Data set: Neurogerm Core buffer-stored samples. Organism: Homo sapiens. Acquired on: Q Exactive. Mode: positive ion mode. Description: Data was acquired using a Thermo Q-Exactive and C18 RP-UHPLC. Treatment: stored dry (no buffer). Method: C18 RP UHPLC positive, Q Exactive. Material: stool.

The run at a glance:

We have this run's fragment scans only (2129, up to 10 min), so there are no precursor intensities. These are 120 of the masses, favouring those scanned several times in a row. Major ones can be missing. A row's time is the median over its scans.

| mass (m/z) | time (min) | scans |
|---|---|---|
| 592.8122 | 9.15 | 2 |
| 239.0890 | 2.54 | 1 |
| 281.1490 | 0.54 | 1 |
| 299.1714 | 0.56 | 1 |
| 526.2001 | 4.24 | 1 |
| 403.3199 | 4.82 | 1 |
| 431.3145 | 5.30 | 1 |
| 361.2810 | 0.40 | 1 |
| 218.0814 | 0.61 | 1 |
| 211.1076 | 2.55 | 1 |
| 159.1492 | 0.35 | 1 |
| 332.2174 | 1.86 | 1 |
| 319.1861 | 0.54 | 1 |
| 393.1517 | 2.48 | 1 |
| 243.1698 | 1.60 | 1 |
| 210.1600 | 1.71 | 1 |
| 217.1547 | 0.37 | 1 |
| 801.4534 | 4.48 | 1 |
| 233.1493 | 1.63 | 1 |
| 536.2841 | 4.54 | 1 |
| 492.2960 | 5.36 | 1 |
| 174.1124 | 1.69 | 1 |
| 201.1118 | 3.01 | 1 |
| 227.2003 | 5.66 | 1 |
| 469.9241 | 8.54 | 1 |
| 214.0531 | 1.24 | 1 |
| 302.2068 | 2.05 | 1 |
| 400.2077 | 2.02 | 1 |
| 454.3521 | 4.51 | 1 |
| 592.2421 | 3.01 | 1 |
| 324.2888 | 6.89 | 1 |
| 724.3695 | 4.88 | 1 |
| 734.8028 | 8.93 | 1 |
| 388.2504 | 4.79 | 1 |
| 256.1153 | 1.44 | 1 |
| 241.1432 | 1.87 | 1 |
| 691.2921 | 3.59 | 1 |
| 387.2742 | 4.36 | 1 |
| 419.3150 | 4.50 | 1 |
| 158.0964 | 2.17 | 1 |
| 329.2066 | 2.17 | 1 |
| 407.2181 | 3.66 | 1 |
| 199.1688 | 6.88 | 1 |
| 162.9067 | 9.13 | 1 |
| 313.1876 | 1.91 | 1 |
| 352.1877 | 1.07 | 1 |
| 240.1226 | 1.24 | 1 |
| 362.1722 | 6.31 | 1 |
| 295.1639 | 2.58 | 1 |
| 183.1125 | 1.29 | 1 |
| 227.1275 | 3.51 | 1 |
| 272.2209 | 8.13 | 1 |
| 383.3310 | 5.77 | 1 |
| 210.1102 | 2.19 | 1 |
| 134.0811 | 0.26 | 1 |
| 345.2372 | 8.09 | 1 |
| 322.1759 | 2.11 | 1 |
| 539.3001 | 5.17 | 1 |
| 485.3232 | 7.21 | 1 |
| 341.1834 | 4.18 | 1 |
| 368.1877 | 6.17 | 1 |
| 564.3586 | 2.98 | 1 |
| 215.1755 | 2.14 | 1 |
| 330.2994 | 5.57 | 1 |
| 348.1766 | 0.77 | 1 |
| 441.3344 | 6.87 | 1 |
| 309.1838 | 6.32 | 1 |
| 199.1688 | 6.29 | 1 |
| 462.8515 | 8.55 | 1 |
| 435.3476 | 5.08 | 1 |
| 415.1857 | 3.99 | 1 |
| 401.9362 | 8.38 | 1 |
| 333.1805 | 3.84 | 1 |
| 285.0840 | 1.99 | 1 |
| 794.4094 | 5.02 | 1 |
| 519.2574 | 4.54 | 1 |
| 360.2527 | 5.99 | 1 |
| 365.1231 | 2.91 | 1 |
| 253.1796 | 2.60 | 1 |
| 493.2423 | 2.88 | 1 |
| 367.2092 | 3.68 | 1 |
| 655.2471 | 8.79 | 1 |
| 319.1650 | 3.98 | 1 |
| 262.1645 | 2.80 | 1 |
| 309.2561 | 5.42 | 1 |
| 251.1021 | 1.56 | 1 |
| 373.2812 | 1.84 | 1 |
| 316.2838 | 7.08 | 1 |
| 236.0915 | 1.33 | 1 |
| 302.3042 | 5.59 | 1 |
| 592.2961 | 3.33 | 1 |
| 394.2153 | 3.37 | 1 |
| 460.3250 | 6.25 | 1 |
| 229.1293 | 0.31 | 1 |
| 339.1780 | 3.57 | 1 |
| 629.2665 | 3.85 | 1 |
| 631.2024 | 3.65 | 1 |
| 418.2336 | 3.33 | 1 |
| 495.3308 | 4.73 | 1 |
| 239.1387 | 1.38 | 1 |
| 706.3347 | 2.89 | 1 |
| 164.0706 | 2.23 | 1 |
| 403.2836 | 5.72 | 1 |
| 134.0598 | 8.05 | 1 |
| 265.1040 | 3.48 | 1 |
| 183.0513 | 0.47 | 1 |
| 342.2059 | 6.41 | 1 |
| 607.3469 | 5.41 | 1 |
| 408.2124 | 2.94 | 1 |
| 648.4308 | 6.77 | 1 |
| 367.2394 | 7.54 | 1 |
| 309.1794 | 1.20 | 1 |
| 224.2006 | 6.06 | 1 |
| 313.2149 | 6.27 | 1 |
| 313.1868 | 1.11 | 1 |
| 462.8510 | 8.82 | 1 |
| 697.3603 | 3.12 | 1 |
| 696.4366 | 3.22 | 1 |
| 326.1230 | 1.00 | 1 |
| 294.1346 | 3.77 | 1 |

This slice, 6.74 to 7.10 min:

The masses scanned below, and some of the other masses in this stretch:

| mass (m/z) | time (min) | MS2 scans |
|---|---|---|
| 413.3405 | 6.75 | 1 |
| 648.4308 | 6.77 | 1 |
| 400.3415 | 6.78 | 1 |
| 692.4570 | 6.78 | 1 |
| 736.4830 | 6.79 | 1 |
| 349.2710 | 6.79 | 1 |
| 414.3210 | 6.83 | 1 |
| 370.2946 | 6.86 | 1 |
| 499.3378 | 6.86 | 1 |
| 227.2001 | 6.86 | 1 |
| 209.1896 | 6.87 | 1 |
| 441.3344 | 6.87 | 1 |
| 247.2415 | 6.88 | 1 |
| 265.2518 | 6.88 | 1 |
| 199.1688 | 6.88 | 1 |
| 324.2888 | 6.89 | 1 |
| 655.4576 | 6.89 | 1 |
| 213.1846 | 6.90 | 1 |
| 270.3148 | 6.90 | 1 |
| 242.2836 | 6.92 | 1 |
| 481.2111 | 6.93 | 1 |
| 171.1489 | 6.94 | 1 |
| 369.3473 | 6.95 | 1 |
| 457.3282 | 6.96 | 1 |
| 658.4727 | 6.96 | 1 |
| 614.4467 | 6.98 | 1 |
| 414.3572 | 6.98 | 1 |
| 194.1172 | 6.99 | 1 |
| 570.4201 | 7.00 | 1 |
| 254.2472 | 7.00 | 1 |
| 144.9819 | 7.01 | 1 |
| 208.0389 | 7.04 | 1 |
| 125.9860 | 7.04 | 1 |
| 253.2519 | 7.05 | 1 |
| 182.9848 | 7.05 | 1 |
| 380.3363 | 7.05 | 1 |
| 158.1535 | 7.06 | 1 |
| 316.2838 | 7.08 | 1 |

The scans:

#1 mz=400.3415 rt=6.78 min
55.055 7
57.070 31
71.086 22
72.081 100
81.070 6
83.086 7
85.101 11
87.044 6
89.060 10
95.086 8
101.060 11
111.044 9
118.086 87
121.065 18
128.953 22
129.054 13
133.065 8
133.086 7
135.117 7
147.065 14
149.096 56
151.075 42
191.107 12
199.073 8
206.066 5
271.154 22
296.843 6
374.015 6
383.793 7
Composition C23H46NO4+; not identified further.
Peak formulas, by exact mass: 55.055 C4H7+; 57.070 C4H9+; 71.086 C5H11+; 72.081 C4H10N+; 81.070 C6H9+; 83.086 C6H11+; 85.101 C6H13+; 87.044 C4H7O2+; 95.086 C7H11+; 101.060 C5H9O2+; 111.044 C6H7O2+; 118.086 C5H12NO2+; 121.065 C8H9O+; 129.054 C6H9O3+; 133.065 C9H9O+; 135.117 C10H15+; 147.065 C6H11O4+; 149.096 C10H13O+; 151.075 C9H11O2+; 191.107 C12H15O2+

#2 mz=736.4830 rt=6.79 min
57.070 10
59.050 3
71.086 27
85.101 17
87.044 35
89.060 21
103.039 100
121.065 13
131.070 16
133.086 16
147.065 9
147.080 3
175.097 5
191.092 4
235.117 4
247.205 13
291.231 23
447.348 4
C37H70NO13+; most likely C37H66O13 as [M+NH4]+. No structure assigned.
Ranked candidates for C37H66O13 [M+NH4]+: CCCCCCCCCc1ccc(OCCOCCOCCOCCOCCOCCOCCOCCOCCOCCOCC(=O)O)cc1 (45%); CCC(C)CCC(CC)c1ccc(OCCOCCOCCOCCOCCOCCOCCOCCOCCOCCOCC(=O)O)cc1 (7%); something else (48%)
Peak formulas, by exact mass: 57.070 C4H9+; 71.086 C5H11+; 85.101 C6H13+; 87.044 C4H7O2+; 89.060 C4H9O2+; 103.039 C4H7O3+; 121.065 C8H9O+; 131.070 C6H11O3+; 133.086 C6H13O3+; 147.065 C6H11O4+; 175.097 C8H15O4+; 247.205 C17H27O+; 291.231 C19H31O2+

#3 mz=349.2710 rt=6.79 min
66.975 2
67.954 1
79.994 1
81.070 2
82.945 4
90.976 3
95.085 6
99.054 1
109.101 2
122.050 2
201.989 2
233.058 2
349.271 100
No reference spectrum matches. No confident formula. Low-mass fragments fit 109.101 C8H13+, 95.085 C7H11+, 81.070 C6H9+.

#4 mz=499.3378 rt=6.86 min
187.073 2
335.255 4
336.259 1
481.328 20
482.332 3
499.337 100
C29H48NaO5+; most likely C29H48O5 as [M+Na]+. No structure assigned.
Ranked candidates for C29H48O5 [M+Na]+: CC1=C(C)C(=O)C(CCC(C)(O)CCCC(C)CCCC(C)CCCC(C)C(=O)O)=C(C)C1=O (21%); Cc1c(C)c2c(c(C)c1O)CCC(C)(CCCC(C)CCCC(C)(O)CCCC(C)C(=O)O)O2 (in silico) (9%); something else (70%)
Peak formulas, by exact mass: 187.073 C10H12NaO2+; 335.255 C19H36NaO3+ (loss of C10H12O2); 481.328 C29H46NaO4+ (loss of H2O); 499.337 C29H48NaO5+ precursor

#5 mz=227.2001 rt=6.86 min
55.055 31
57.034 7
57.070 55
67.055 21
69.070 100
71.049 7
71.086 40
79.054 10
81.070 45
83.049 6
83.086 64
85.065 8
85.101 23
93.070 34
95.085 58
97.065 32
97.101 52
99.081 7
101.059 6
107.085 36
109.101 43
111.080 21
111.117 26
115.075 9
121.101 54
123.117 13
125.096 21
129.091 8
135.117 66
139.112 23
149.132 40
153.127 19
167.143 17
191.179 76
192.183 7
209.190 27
Composition C14H27O2+; not identified further.
Peak formulas, by exact mass: 55.055 C4H7+ (loss of C10H20O2); 57.034 C3H5O+ (loss of C11H22O); 57.070 C4H9+ (loss of C10H18O2); 67.055 C5H7+ (loss of C9H20O2); 69.070 C5H9+ (loss of C9H18O2); 71.049 C4H7O+ (loss of C10H20O); 71.086 C5H11+ (loss of C9H16O2); 79.054 C6H7+; 81.070 C6H9+ (loss of C8H18O2); 83.049 C5H7O+ (loss of C9H20O); 83.086 C6H11+ (loss of C8H16O2); 85.065 C5H9O+ (loss of C9H18O); 85.101 C6H13+ (loss of C8H14O2); 93.070 C7H9+; 95.085 C7H11+ (loss of C7H16O2); 97.065 C6H9O+ (loss of C8H18O); 97.101 C7H13+ (loss of C7H14O2); 99.081 C6H11O+ (loss of C8H16O); 101.059 C5H9O2+ (loss of C9H18); 107.085 C8H11+; 109.101 C8H13+ (loss of C6H14O2); 111.080 C7H11O+ (loss of C7H16O); 111.117 C8H15+ (loss of C6H12O2); 115.075 C6H11O2+ (loss of C8H16); 121.101 C9H13+; 123.117 C9H15+ (loss of C5H12O2); 125.096 C8H13O+ (loss of C6H14O); 129.091 C7H13O2+ (loss of C7H14); 139.112 C9H15O+ (loss of C5H12O); 149.132 C11H17+; 153.127 C10H17O+ (loss of C4H10O); 167.143 C11H19O+ (loss of C3H8O); 191.179 C14H23+ (loss of 2 H2O); 209.190 C14H25O+ (loss of H2O)

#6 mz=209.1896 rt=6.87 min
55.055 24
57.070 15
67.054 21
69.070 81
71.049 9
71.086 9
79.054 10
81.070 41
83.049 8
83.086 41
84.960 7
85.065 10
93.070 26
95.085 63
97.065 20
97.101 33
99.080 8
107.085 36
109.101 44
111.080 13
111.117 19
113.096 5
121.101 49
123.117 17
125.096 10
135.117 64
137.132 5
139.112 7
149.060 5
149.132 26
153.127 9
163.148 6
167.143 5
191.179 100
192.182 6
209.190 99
Composition C14H25O+; not identified further.
Peak formulas, by exact mass: 55.055 C4H7+ (loss of C10H18O); 57.070 C4H9+ (loss of C10H16O); 67.054 C5H7+ (loss of C9H18O); 69.070 C5H9+ (loss of C9H16O); 71.049 C4H7O+ (loss of C10H18); 71.086 C5H11+ (loss of C9H14O); 79.054 C6H7+ (loss of C8H18O); 81.070 C6H9+ (loss of C8H16O); 83.049 C5H7O+ (loss of C9H18); 83.086 C6H11+ (loss of C8H14O); 85.065 C5H9O+ (loss of C9H16); 93.070 C7H9+ (loss of C7H16O); 95.085 C7H11+ (loss of C7H14O); 97.065 C6H9O+ (loss of C8H16); 97.101 C7H13+ (loss of C7H12O); 99.080 C6H11O+ (loss of C8H14); 107.085 C8H11+ (loss of C6H14O); 109.101 C8H13+ (loss of C6H12O); 111.080 C7H11O+ (loss of C7H14); 111.117 C8H15+ (loss of C6H10O); 113.096 C7H13O+ (loss of C7H12); 121.101 C9H13+ (loss of C5H12O); 123.117 C9H15+ (loss of C5H10O); 125.096 C8H13O+ (loss of C6H12); 135.117 C10H15+ (loss of C4H10O); 137.132 C10H17+ (loss of C4H8O); 139.112 C9H15O+ (loss of C5H10); 149.132 C11H17+ (loss of C3H8O); 153.127 C10H17O+ (loss of C4H8); 163.148 C12H19+ (loss of C2H6O); 167.143 C11H19O+ (loss of C3H6); 191.179 C14H23+ (loss of H2O); 209.190 C14H25O+ precursor

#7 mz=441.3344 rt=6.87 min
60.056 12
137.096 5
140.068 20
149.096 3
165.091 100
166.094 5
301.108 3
Tentative composition C29H45O3+.
Ranked candidates for C29H44O3 [M+H]+: 13'-hydroxy-alpha-tocotrienol, CC(=CCCC(C)=CCCC(C)=CCCC1(C)CCc2c(C)c(O)c(C)c(C)c2O1)CO (42%); something else (58%)
Peak formulas, by exact mass: 137.096 C9H13O+; 165.091 C10H13O2+

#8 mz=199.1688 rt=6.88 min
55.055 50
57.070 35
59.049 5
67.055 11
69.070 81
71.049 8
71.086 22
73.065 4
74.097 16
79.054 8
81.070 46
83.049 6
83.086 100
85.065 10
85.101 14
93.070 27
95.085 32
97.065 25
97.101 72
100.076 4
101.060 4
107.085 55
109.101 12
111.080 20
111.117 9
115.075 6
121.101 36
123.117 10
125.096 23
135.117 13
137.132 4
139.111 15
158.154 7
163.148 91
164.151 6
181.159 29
Composition C12H23O2+; not identified further.
Peak formulas, by exact mass: 55.055 C4H7+ (loss of C8H16O2); 57.070 C4H9+ (loss of C8H14O2); 59.049 C3H7O+ (loss of C9H16O); 67.055 C5H7+ (loss of C7H16O2); 69.070 C5H9+ (loss of C7H14O2); 71.049 C4H7O+ (loss of C8H16O); 71.086 C5H11+ (loss of C7H12O2); 73.065 C4H9O+ (loss of C8H14O); 79.054 C6H7+; 81.070 C6H9+ (loss of C6H14O2); 83.049 C5H7O+ (loss of C7H16O); 83.086 C6H11+ (loss of C6H12O2); 85.065 C5H9O+ (loss of C7H14O); 85.101 C6H13+ (loss of C6H10O2); 93.070 C7H9+; 95.085 C7H11+ (loss of C5H12O2); 97.065 C6H9O+ (loss of C6H14O); 97.101 C7H13+ (loss of C5H10O2); 101.060 C5H9O2+ (loss of C7H14); 107.085 C8H11+; 109.101 C8H13+ (loss of C4H10O2); 111.080 C7H11O+ (loss of C5H12O); 111.117 C8H15+ (loss of C4H8O2); 115.075 C6H11O2+ (loss of C6H12); 121.101 C9H13+; 123.117 C9H15+ (loss of C3H8O2); 125.096 C8H13O+ (loss of C4H10O); 135.117 C10H15+; 137.132 C10H17+ (loss of C2H6O2); 139.111 C9H15O+ (loss of C3H8O); 163.148 C12H19+ (loss of 2 H2O); 181.159 C12H21O+ (loss of H2O)

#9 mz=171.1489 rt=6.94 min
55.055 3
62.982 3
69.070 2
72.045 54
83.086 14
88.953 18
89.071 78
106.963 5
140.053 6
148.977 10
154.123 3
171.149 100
Tentatively 3-Cyclohexyl-1,1-dimethylurea, CN(C)C(=O)NC1CCCCC1 (C9H18N2O, [M+H]+).
Ranked candidates for C9H18N2O [M+H]+: 3-Cyclohexyl-1,1-dimethylurea, CN(C)C(=O)NC1CCCCC1 (55%); something else (45%)
Peak formulas, by exact mass: 72.045 C3H6NO+ (loss of C6H13N); 83.086 C6H11+ (loss of C3H8N2O); 89.071 C3H9N2O+ (loss of C6H10); 171.149 C9H19N2O+ precursor

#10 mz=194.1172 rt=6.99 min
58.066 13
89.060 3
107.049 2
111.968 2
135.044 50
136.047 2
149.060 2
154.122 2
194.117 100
Tentatively (4-carboxyphenyl)methyl-trimethylazanium, C[N+](C)(C)Cc1ccc(C(=O)O)cc1 (C11H16NO2, [M]+).
Ranked candidates for C11H16NO2 [M]+: (4-carboxyphenyl)methyl-trimethylazanium, C[N+](C)(C)Cc1ccc(C(=O)O)cc1 (58%); (3-carboxyphenyl)methyl-trimethylazanium, C[N+](C)(C)Cc1cccc(C(=O)O)c1 (6%); something else (36%)
Peak formulas, by exact mass: 58.066 C3H8N+ (loss of C8H8O2); 135.044 C8H7O2+ (loss of C3H9N); 194.117 C11H16NO2+ precursor

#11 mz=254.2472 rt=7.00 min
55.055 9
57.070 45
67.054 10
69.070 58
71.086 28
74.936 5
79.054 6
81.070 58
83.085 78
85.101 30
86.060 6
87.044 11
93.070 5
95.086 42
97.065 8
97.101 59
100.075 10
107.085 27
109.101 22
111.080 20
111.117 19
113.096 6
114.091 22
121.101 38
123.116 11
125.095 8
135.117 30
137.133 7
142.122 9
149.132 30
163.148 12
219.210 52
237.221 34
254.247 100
C16H32NO+; most likely C16H31NO as [M+H]+. No structure assigned.
Peak formulas, by exact mass: 55.055 C4H7+ (loss of C12H25NO); 57.070 C4H9+ (loss of C12H23NO); 67.054 C5H7+ (loss of C11H25NO); 69.070 C5H9+ (loss of C11H23NO); 71.086 C5H11+ (loss of C11H21NO); 79.054 C6H7+; 81.070 C6H9+ (loss of C10H23NO); 83.085 C6H11+ (loss of C10H21NO); 85.101 C6H13+ (loss of C10H19NO); 86.060 C4H8NO+ (loss of C12H24); 93.070 C7H9+; 95.086 C7H11+ (loss of C9H21NO); 97.065 C6H9O+ (loss of C10H23N); 97.101 C7H13+ (loss of C9H19NO); 100.075 C5H10NO+ (loss of C11H22); 107.085 C8H11+; 109.101 C8H13+ (loss of C8H19NO); 111.080 C7H11O+ (loss of C9H21N); 111.117 C8H15+ (loss of C8H17NO); 113.096 C7H13O+ (loss of C9H19N); 114.091 C6H12NO+ (loss of C10H20); 121.101 C9H13+; 123.116 C9H15+ (loss of C7H17NO); 125.095 C8H13O+ (loss of C8H19N); 135.117 C10H15+; 137.133 C10H17+ (loss of C6H15NO); 142.122 C8H16NO+ (loss of C8H16); 219.210 C16H27+ (loss of H2O + NH3); 237.221 C16H29O+ (loss of NH3); 254.247 C16H32NO+ precursor

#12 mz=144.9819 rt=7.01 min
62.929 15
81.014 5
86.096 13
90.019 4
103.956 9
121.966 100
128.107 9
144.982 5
Reads as inorganic or metal-containing ion.

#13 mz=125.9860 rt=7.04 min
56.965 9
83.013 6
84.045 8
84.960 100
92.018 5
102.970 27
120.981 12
Reads as calcium adduct ion (CaC3H4NO2+).

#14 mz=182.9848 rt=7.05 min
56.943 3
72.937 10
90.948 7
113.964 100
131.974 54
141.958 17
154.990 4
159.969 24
Reads as inorganic or metal-containing ion.

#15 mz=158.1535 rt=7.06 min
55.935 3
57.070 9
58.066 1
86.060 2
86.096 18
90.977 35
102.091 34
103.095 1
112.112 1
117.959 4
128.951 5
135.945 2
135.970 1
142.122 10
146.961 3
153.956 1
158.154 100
C9H20NO+; most likely C9H19NO as [M+H]+. No structure assigned.
Peak formulas, by exact mass: 57.070 C4H9+ (loss of C5H11NO); 58.066 C3H8N+ (loss of C6H12O); 86.060 C4H8NO+ (loss of C5H12); 86.096 C5H12N+ (loss of C4H8O); 102.091 C5H12NO+ (loss of C4H8); 142.122 C8H16NO+ (loss of CH4); 158.154 C9H20NO+ precursor

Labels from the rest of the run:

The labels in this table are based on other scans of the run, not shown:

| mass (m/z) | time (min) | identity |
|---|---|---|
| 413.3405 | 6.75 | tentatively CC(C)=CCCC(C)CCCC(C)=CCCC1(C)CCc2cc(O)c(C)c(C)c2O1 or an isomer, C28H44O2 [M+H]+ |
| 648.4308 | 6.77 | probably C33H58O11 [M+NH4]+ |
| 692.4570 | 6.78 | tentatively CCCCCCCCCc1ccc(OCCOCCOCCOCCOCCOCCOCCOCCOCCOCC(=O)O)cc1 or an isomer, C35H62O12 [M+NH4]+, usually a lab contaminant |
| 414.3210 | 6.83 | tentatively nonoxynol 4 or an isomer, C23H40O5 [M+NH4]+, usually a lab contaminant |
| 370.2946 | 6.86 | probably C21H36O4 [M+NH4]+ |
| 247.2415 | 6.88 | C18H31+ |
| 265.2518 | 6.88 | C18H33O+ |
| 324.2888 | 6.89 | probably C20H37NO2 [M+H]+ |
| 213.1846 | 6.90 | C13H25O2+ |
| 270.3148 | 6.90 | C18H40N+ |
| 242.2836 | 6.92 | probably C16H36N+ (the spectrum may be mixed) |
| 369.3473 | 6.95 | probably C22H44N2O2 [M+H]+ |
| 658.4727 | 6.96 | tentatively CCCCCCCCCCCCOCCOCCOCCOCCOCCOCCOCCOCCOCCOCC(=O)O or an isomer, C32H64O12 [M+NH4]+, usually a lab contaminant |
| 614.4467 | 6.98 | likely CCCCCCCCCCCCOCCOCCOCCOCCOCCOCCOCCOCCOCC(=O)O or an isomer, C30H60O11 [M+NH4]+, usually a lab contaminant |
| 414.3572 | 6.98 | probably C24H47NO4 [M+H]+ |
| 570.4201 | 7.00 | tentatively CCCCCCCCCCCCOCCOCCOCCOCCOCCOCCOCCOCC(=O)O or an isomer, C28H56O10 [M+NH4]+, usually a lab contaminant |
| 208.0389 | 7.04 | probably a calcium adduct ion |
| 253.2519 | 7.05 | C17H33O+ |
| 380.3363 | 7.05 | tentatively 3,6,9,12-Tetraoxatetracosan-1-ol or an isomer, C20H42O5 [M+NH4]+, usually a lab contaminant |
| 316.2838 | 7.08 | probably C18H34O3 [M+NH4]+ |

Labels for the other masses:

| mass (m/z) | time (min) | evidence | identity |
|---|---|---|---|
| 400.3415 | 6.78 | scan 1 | C23H46NO4+ |
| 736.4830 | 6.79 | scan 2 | probably C37H66O13 [M+NH4]+ |
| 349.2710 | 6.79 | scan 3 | not assigned |
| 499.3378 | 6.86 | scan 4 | probably C29H48O5 [M+Na]+ |
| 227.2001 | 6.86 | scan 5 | C14H27O2+ |
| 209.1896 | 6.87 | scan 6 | C14H25O+ |
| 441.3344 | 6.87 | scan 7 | tentatively C29H45O3+ |
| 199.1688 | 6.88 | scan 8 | C12H23O2+ |
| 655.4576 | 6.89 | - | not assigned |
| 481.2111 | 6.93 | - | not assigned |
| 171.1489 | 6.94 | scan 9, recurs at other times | tentatively 3-Cyclohexyl-1,1-dimethylurea, C9H18N2O [M+H]+ (perhaps background, or a peak's tail) |
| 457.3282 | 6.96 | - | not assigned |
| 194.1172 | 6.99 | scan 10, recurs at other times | tentatively (4-carboxyphenyl)methyl-trimethylazanium, C11H16NO2 [M]+, usually a lab contaminant (perhaps background, or a peak's tail) |
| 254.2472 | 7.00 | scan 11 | probably C16H31NO [M+H]+ |
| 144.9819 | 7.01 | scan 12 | probably an inorganic or metal-containing ion |
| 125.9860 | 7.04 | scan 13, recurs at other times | probably a calcium adduct ion (perhaps background, or a peak's tail) |
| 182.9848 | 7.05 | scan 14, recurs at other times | probably an inorganic or metal-containing ion (perhaps background, or a peak's tail) |
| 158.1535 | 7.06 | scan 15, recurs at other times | probably C9H19NO [M+H]+ (perhaps background, or a peak's tail) |